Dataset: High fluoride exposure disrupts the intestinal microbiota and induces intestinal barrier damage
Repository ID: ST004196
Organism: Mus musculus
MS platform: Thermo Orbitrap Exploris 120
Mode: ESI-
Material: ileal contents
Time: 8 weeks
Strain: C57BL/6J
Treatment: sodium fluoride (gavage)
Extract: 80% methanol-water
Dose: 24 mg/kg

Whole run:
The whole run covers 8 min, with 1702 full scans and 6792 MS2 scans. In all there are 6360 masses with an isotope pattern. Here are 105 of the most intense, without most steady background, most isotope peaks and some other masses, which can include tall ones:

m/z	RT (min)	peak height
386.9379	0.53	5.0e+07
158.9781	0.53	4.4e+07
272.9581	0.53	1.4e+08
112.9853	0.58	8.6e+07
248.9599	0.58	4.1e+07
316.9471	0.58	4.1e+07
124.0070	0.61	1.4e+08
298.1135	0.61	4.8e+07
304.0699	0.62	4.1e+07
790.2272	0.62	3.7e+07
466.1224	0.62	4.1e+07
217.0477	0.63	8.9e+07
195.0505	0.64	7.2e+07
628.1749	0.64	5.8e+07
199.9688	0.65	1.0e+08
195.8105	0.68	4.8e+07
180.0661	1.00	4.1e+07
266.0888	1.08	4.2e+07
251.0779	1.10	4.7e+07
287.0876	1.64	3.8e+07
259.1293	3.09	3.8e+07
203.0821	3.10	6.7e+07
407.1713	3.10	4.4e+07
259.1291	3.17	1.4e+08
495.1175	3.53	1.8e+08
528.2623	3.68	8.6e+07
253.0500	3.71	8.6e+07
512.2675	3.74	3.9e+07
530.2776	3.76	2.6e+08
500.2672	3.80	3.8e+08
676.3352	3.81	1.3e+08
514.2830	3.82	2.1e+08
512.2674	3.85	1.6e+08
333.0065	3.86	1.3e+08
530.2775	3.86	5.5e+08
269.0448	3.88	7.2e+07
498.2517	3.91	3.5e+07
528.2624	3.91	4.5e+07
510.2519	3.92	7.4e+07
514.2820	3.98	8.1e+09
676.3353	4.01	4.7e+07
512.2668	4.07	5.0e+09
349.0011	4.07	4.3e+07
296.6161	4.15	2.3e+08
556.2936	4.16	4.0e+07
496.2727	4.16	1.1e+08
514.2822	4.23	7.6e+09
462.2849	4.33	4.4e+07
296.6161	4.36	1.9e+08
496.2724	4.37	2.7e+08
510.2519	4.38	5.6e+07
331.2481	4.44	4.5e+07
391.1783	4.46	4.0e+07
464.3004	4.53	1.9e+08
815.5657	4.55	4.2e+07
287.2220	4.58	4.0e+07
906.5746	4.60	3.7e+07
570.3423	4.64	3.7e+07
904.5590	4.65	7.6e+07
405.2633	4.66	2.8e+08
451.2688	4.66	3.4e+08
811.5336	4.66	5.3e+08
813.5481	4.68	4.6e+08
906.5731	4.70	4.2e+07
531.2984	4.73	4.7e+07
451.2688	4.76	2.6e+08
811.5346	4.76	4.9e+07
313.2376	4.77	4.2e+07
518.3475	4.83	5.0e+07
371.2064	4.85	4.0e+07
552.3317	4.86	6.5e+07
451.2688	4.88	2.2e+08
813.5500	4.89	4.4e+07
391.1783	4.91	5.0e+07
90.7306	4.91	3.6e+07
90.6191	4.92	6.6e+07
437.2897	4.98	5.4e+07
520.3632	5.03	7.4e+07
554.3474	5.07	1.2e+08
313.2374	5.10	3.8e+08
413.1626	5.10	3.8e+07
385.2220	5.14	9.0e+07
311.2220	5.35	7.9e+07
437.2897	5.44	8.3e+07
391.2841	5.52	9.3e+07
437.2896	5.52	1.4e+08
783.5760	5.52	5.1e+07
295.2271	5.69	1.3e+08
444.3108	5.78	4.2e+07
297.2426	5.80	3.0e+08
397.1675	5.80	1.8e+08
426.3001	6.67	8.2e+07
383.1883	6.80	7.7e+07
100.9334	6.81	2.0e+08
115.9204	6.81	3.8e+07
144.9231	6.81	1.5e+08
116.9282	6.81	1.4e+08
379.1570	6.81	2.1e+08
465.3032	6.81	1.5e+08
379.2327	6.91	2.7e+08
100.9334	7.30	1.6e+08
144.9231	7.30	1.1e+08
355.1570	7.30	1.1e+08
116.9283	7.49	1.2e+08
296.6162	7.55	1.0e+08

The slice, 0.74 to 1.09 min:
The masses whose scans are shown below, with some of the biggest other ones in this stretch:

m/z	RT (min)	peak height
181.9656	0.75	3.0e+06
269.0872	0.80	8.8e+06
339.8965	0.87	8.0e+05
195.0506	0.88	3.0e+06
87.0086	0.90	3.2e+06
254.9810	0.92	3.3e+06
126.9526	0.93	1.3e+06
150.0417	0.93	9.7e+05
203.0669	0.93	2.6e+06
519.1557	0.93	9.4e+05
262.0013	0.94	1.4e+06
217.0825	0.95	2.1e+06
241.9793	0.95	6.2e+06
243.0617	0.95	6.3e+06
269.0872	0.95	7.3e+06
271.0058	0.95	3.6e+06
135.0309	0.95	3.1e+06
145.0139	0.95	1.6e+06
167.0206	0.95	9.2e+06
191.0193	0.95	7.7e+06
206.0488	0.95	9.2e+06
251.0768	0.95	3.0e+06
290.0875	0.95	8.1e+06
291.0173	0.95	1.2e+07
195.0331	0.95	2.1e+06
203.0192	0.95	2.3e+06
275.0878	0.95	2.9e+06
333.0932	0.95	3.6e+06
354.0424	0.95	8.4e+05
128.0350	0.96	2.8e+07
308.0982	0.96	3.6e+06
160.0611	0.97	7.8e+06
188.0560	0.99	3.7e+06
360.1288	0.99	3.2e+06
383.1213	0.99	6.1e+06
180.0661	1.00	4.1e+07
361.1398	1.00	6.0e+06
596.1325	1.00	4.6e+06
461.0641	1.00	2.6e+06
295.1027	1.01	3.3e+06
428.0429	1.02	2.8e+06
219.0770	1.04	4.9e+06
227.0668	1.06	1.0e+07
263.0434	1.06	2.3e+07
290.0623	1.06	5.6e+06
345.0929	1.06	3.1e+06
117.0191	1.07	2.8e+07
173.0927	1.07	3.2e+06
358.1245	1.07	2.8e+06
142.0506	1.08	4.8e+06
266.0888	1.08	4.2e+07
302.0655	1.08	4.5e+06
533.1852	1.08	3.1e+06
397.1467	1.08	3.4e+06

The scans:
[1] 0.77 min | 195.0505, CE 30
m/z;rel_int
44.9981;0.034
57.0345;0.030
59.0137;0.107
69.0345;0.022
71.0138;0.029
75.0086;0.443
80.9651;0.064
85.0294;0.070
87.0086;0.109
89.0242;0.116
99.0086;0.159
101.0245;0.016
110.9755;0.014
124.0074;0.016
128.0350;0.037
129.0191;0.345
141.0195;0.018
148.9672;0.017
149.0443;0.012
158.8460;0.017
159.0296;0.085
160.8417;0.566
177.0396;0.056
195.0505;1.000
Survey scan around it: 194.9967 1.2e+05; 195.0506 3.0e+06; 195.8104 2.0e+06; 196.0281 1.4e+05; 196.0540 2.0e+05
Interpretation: Ion formula C6H11O7-; adduct and structure open. Confidence 1.00. Likely class: Organooxygen compounds.
Peak assignments:
195.0505: C6H11O7- precursor
177.0396: C6H9O6- loss of H2O
159.0296: C6H7O5- loss of 2 H2O
129.0191: C5H5O4-
99.0086: C4H3O3-
89.0242: C3H5O3- loss of C3H6O4
87.0086: C3H3O3- loss of C3H8O4
85.0294: C4H5O2- loss of C2H6O5
75.0086: C2H3O3- loss of C4H8O4
71.0138: C3H3O2- loss of C3H8O5
59.0137: C2H3O2- loss of C4H8O5
57.0345: C3H5O- loss of C3H6O6
44.9981: CHO2- loss of C5H10O5

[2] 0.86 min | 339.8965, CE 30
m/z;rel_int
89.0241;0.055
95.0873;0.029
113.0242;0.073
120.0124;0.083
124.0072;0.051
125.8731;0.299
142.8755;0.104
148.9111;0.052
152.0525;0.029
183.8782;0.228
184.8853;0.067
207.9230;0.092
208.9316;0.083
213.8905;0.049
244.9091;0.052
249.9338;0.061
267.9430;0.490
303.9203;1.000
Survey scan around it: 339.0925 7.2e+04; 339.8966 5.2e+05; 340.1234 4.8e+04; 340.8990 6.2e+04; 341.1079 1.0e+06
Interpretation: Likely inorganic or metal-containing ion. Confidence 0.80.

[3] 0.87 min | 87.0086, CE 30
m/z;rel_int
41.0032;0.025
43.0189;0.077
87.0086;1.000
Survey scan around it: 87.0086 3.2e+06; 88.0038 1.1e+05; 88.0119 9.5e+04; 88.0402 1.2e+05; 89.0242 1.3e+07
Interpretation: Ion formula C3H3O3-; adduct and structure open. Confidence 1.00.
Peak assignments:
87.0086: C3H3O3- precursor
43.0189: C2H3O- loss of CO2
41.0032: C2HO- loss of CH2O2

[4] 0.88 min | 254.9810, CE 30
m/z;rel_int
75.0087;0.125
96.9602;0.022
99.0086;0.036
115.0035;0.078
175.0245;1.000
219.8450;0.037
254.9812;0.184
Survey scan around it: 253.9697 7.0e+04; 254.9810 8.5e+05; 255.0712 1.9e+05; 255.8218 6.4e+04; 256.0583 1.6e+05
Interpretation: Likely formula C6H8O9S ([M-H]-, ion C6H7O9S-). Confidence 0.97.
Chance of each structure for C6H8O9S [M-H]-:
ascorbic acid 2-sulfate, O=C1OC(C(O)CO)C(O)=C1OS(=O)(=O)O 0.26
Ascorbic acid 3-sulfate, O=C1OC(C(O)CO)C(OS(=O)(=O)O)=C1O 0.08
something else 0.66
Peak assignments:
254.9812: C6H7O9S- precursor
175.0245: C6H7O6- loss of SO3
115.0035: C4H3O4- loss of C2H4O5S
75.0087: C2H3O3- loss of C4H4O6S

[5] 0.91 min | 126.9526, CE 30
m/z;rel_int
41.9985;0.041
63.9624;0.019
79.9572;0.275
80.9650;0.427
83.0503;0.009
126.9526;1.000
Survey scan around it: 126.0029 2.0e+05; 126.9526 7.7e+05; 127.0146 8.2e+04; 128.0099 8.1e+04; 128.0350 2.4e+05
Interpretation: Likely formula CH4O3S2 ([M-H]-, ion CH3O3S2-). Confidence 0.99.
Chance of each structure for CH4O3S2 [M-H]-:
sulfanylmethanesulfonic acid, O=S(=O)(O)CS 0.38
sulfosulfanylmethane, CSS(=O)(=O)O 0.37
something else 0.25
Peak assignments:
126.9526: CH3O3S2- precursor
80.9650: HO3S- loss of CH2S

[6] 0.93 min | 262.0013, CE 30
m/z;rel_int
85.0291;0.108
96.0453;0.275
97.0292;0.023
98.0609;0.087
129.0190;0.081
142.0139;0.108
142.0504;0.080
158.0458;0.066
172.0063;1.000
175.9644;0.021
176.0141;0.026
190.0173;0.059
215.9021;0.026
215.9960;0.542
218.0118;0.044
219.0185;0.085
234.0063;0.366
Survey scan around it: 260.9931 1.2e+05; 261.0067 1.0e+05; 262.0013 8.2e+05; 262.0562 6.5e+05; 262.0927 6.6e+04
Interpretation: Losses from the precursor: CO to 234.0063, CH2O2 to 215.9960. By mass alone: 158.0458 C6H8NO4-, 142.0504 C6H8NO3-, 142.0139 C5H4NO4-, 129.0190 C5H5O4-, 96.0453 C5H6NO-, 85.0291 C4H5O2-.

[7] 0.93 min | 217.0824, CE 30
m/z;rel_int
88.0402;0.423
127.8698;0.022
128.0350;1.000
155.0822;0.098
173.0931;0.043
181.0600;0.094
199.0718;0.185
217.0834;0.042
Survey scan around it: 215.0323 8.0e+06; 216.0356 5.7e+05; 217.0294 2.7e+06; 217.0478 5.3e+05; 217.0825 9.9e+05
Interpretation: Gamma-Glutamylalanine, C8H14N2O5, [M-H]-, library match (level 2). SMILES CC(NC(=O)CCC(N)C(=O)O)C(=O)O Isomers are not excluded. Class: Carboxylic acids and derivatives.
Peak assignments:
217.0834: C8H13N2O5- precursor
199.0718: C8H11N2O4- loss of H2O
155.0822: C7H11N2O2- loss of CH2O3
128.0350: C5H6NO3- loss of C3H7NO2
88.0402: C3H6NO2- loss of C5H7NO3

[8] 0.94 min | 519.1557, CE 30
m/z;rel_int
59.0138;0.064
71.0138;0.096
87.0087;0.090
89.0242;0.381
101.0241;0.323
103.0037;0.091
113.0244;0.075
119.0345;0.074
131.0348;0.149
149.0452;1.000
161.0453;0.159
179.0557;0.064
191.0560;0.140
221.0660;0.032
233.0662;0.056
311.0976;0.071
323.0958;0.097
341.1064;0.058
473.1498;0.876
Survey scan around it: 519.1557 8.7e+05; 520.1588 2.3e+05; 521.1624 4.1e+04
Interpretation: Ion formula C18H31O17-; adduct and structure open. Confidence 1.00. Likely class: Organooxygen compounds.
Peak assignments:
473.1498: C17H29O15- loss of CH2O2
311.0976: C11H19O10-
233.0662: C9H13O7-
191.0560: C7H11O6-
179.0557: C6H11O6-
161.0453: C6H9O5-
149.0452: C5H9O5-
131.0348: C5H7O4-
119.0345: C4H7O4-
113.0244: C5H5O3-
103.0037: C3H3O4-
101.0241: C4H5O3-
89.0242: C3H5O3-
87.0087: C3H3O3-
71.0138: C3H3O2-
59.0138: C2H3O2-

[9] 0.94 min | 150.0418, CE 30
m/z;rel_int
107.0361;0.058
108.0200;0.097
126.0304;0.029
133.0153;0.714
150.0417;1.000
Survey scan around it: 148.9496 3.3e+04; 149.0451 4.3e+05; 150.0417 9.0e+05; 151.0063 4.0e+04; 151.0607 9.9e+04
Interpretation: Ion formula C5H4N5O-; adduct and structure open. Confidence 1.00.
Peak assignments:
150.0417: C5H4N5O- precursor
108.0200: C4H2N3O- loss of CH2N2
107.0361: C4H3N4- loss of HNCO

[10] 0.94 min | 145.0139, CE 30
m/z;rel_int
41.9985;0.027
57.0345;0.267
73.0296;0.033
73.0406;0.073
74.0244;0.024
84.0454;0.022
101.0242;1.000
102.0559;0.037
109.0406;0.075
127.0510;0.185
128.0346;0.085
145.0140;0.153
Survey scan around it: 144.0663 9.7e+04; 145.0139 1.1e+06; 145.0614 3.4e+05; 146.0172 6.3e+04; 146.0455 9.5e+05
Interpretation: Ion formula C5H5O5-; adduct and structure open. Confidence 1.00.
Peak assignments:
145.0140: C5H5O5- precursor
101.0242: C4H5O3- loss of CO2
57.0345: C3H5O- loss of C2O4

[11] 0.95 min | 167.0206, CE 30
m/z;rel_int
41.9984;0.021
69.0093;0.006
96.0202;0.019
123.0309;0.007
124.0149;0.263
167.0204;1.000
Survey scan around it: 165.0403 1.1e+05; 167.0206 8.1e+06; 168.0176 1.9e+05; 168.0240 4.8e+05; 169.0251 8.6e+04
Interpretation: Best structure, with high confidence: Uric acid, O=c1[nH]c(=O)c2[nH]c(O)nc2[nH]1 (C5H4N4O3, [M-H]-). Confidence 0.95. Likely class: Imidazopyrimidines.
Chance of each structure for C5H4N4O3 [M-H]-:
Uric acid, O=c1[nH]c(=O)c2[nH]c(O)nc2[nH]1 0.95
something else 0.05
Peak assignments:
167.0204: C5H3N4O3- precursor
124.0149: C4H2N3O2- loss of HNCO
96.0202: C3H2N3O- loss of C2HNO2
41.9984: CNO- cyanate

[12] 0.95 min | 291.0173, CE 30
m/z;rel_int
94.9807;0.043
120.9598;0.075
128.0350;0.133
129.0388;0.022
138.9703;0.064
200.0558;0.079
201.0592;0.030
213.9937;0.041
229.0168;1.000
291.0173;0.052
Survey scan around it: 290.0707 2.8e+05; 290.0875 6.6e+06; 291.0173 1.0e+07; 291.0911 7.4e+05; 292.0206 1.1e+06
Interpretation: Likely formula C10H12O8S ([M-H]-, ion C10H11O8S-). Confidence 0.92.
Chance of each structure for C10H12O8S [M-H]-:
COc1cc(C(O)C(C(=O)O)S(=O)(=O)O)ccc1O (in silico) 0.20
something else 0.80
Peak assignments:
291.0173: C10H11O8S- precursor
229.0168: C9H9O5S- loss of CH2O3
138.9703: C2H3O5S- loss of C8H8O3
120.9598: C2HO4S- loss of C8H10O4
94.9807: CH3O3S- loss of C9H8O5

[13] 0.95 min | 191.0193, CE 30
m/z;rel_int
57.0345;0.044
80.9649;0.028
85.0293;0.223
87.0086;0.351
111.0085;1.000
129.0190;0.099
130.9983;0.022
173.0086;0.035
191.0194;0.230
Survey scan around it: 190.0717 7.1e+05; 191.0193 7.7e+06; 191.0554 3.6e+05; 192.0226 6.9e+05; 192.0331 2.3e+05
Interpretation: Citric acid, C6H8O7, [M-H]-, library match (level 2). SMILES O=C(O)CC(O)(CC(=O)O)C(=O)O. (Organic acids and derivatives / Carboxylic acids and derivatives).
Peak assignments:
191.0194: C6H7O7- precursor
173.0086: C6H5O6- loss of H2O
130.9983: C4H3O5- loss of C2H4O2
129.0190: C5H5O4- loss of CH2O3
111.0085: C5H3O3- loss of CH4O4
87.0086: C3H3O3- loss of C3H4O4
85.0293: C4H5O2- loss of C2H2O5
57.0345: C3H5O- loss of C3H2O6

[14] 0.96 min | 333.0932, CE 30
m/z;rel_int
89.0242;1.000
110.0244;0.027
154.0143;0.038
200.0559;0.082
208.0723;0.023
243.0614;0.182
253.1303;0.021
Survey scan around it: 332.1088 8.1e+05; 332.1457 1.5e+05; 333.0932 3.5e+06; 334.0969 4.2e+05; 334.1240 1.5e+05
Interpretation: Best ion formula, uncertain: C12H17N2O9-. Confidence 0.60.
Peak assignments:
243.0614: C9H11N2O6- loss of C3H6O3
200.0559: C8H10NO5- loss of C4H7NO4
89.0242: C3H5O3-

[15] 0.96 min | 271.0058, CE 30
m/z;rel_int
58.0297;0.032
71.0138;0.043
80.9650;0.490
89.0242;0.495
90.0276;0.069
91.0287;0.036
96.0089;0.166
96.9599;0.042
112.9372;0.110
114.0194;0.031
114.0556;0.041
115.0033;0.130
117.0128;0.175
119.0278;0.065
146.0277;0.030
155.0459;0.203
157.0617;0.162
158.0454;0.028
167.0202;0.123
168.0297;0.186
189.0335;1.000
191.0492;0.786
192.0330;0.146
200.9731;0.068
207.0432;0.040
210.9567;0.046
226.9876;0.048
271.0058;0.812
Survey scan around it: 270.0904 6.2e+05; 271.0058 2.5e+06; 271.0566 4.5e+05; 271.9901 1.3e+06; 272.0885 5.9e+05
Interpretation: Likely formula C6H12N2O6S2 ([M-H]-, ion C6H11N2O6S2-). Confidence 0.94.
Peak assignments:
271.0058: C6H11N2O6S2- precursor
207.0432: C6H11N2O4S- loss of O2S
192.0330: C6H10NO4S- loss of HNO2S
191.0492: C6H11N2O3S- loss of SO3
189.0335: C6H9N2O3S- loss of H2O3S
167.0202: C5H11O2S2- loss of CN2O4
157.0617: C6H9N2O3- loss of H2O3S2
155.0459: C6H7N2O3-
119.0278: C3H7N2OS- loss of C3H4O5S
117.0128: C3H5N2OS- loss of C3H6O5S
115.0033: C4H3O4- loss of C2H8N2O2S2
114.0556: C5H8NO2- loss of CH3NO4S2
112.9372: HO3S2- loss of C6H10N2O3
96.9599: HO4S- loss of C6H10N2O2S
96.0089: C4H2NO2-
89.0242: C3H5O3- loss of C3H6N2O3S2
80.9650: HO3S- loss of C6H10N2O3S
71.0138: C3H3O2- loss of C3H8N2O4S2

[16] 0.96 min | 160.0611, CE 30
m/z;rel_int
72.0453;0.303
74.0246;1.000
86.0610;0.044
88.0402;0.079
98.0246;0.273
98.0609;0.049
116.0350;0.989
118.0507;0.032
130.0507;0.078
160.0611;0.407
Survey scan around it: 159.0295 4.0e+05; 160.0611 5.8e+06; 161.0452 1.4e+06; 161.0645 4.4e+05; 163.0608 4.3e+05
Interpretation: [M-H]- of C6H11NO4; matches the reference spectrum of CC(O)=NC(C(=O)O)C(C)O.
Peak assignments:
160.0611: C6H10NO4- precursor
118.0507: C4H8NO3- loss of C2H2O
116.0350: C4H6NO3- loss of C2H4O
98.0246: C4H4NO2- loss of C2H6O2
74.0246: C2H4NO2- glycinate
72.0453: C3H6NO- loss of C3H4O3

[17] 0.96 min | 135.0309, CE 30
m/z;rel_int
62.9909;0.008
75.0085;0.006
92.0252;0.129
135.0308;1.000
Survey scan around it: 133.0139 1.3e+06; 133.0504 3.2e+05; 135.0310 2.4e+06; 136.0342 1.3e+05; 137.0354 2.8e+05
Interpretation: Ion formula C5H3N4O-; adduct and structure open. May be an in-source fragment. Confidence 1.00.
Peak assignments:
135.0308: C5H3N4O- precursor
92.0252: C4H2N3- loss of HNCO

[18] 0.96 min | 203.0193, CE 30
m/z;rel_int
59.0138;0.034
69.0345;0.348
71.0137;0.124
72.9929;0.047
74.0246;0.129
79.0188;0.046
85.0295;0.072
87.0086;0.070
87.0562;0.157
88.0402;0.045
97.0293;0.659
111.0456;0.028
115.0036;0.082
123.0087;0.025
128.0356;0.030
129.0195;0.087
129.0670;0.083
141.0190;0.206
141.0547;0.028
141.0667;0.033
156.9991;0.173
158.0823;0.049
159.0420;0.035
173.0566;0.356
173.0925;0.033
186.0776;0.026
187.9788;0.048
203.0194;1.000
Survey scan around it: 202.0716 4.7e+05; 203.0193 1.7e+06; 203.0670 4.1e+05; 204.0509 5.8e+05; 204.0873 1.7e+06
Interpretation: Ion formula C7H7O7-; adduct and structure open. Confidence 1.00.
Peak assignments:
203.0194: C7H7O7- precursor
141.0190: C6H5O4- loss of CH2O3
129.0195: C5H5O4- loss of C2H2O3
115.0036: C4H3O4- loss of C3H4O3
97.0293: C5H5O2- loss of C2H2O5
87.0086: C3H3O3- loss of C4H4O4
85.0295: C4H5O2- loss of C3H2O5
79.0188: C5H3O- loss of C2H4O6
72.9929: C2HO3- loss of C5H6O4
71.0137: C3H3O2- loss of C4H4O5
69.0345: C4H5O- loss of C3H2O6
59.0138: C2H3O2- loss of C5H4O5

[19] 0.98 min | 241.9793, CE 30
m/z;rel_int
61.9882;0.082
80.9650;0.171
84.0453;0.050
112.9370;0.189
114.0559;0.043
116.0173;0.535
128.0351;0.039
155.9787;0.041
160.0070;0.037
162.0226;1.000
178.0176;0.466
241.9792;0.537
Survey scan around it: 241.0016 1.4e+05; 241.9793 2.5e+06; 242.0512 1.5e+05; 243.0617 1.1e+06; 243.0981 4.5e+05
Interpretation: Likely formula C5H9NO6S2 ([M-H]-, ion C5H8NO6S2-). Confidence 1.00. Likely class: Carboxylic acids and derivatives.
Chance of each structure for C5H9NO6S2 [M-H]-:
CC(=O)NC(CSS(=O)(=O)O)C(=O)O (in silico) 0.22
something else 0.78
Peak assignments:
241.9792: C5H8NO6S2- precursor
178.0176: C5H8NO4S- loss of O2S
162.0226: C5H8NO3S- loss of SO3
155.9787: C2H6NO3S2- loss of C3H2O3
116.0173: C4H6NOS- loss of CH2O5S
114.0559: C5H8NO2- loss of O4S2
112.9370: HO3S2- loss of C5H7NO3
84.0453: C4H6NO- loss of CH2O5S2
80.9650: HO3S- loss of C5H7NO3S

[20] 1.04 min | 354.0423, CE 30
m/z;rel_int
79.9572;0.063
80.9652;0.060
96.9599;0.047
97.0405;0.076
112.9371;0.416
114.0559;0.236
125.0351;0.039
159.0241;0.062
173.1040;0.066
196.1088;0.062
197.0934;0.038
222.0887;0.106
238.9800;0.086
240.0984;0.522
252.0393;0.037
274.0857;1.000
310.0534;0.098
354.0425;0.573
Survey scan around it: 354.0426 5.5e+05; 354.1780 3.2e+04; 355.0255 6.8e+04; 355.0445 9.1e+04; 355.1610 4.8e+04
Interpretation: Losses from the precursor: SO3 to 274.0857. Formula candidates: C10H16N3O7S2- 0.54. If right, neutral C10H17N3O7S2, [M-H]-. Assuming C10H16N3O7S2-: assigned product ions: 310.0534 C9H16N3O5S2-, 274.0857 C10H16N3O4S-, 240.0984 C10H14N3O4-, 238.9800 C5H7N2O5S2-, 196.1088 C9H14N3O2-, 114.0559 C5H8NO2-, 112.9371 HO3S2-, 97.0405 C4H5N2O-, 96.9599 HO4S-, 80.9652 HO3S-.

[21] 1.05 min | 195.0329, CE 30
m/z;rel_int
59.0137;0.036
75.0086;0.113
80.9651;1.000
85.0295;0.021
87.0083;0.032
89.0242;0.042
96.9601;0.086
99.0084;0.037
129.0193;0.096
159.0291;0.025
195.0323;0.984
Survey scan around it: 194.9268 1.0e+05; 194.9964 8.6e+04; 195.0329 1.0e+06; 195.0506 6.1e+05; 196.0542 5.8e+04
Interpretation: Likely formula C6H12O5S ([M-H]-, ion C6H11O5S-). Confidence 0.99.
Peak assignments:
195.0323: C6H11O5S- precursor
129.0193: C5H5O4-
96.9601: HO4S- loss of C6H10O
89.0242: C3H5O3- loss of C3H6O2S
80.9651: HO3S- loss of C6H10O2
75.0086: C2H3O3- loss of C4H8O2S

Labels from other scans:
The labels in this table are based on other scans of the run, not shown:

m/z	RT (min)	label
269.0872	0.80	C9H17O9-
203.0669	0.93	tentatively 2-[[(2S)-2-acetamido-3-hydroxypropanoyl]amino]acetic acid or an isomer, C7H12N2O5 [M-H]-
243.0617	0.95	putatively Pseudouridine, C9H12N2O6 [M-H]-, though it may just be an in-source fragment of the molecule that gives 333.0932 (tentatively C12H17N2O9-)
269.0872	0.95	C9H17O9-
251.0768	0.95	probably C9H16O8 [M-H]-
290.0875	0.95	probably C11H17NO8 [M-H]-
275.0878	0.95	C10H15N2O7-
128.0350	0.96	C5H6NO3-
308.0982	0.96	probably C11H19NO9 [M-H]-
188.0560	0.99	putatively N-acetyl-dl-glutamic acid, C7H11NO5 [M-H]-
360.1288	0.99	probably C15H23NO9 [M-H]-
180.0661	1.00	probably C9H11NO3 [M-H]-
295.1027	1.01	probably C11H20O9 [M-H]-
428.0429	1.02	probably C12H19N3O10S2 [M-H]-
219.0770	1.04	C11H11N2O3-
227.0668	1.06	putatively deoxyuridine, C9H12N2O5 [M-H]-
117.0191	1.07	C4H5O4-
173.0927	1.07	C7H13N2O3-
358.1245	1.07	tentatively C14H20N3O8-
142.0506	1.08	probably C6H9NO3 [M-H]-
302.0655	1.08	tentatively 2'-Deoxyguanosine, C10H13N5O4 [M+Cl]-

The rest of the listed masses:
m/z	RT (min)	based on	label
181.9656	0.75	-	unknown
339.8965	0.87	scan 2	probably an inorganic or metal-containing ion
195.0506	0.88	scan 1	C6H11O7-
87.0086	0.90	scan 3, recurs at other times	C3H3O3- (perhaps background, or a peak's tail)
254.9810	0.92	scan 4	probably C6H8O9S [M-H]-
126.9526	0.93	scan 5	probably CH4O3S2 [M-H]-
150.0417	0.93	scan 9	C5H4N5O-
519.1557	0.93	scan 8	C18H31O17-
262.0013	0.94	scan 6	unknown
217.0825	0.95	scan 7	putatively Gamma-Glutamylalanine, C8H14N2O5 [M-H]-
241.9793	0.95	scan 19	probably C5H9NO6S2 [M-H]-
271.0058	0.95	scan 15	probably C6H12N2O6S2 [M-H]-
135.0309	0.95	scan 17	C5H3N4O-
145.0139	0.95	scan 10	C5H5O5-
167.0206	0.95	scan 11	Uric acid, C5H4N4O3 [M-H]-
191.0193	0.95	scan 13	putatively Citric acid, C6H8O7 [M-H]-
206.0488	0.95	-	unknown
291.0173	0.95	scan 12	probably C10H12O8S [M-H]-
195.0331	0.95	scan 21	probably C6H12O5S [M-H]-
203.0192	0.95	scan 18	C7H7O7-
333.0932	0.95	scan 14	tentatively C12H17N2O9-
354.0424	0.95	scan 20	unknown
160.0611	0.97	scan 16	putatively CC(O)=NC(C(=O)O)C(C)O, C6H11NO4 [M-H]-
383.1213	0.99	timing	probably [2M+Na-2H]- of the molecule that gives 180.0661 (C9H11NO3)
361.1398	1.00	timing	probably [2M-H]- of the molecule that gives 180.0661 (C9H11NO3)
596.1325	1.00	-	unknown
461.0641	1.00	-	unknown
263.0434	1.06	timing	probably [M+Cl]- of the molecule that gives 227.0668 (putatively deoxyuridine)
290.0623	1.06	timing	probably [M+NO3]- of the molecule that gives 227.0668 (putatively deoxyuridine)
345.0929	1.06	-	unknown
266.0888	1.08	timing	probably [M-H]- of the molecule that gives 302.0655 (tentatively 2'-Deoxyguanosine)
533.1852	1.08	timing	probably [2M-H]- of the molecule that gives 302.0655 (tentatively 2'-Deoxyguanosine)
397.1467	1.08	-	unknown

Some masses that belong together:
- At 1.00 min, 3 masses probably come from one molecule, C9H11NO3: 180.0661 [M-H]-, 361.1398 [2M-H]- and 383.1213 [2M+Na-2H]-.
- At 1.06 min, 3 masses probably come from one molecule, putatively deoxyuridine (C9H12N2O5): 227.0668 [M-H]-, 263.0434 [M+Cl]- and 290.0623 [M+NO3]-.
- At 1.08 min, 3 masses probably come from one molecule, tentatively 2'-Deoxyguanosine (C10H13N5O4): 302.0655 [M+Cl]-, 266.0888 [M-H]- and 533.1852 [2M-H]-.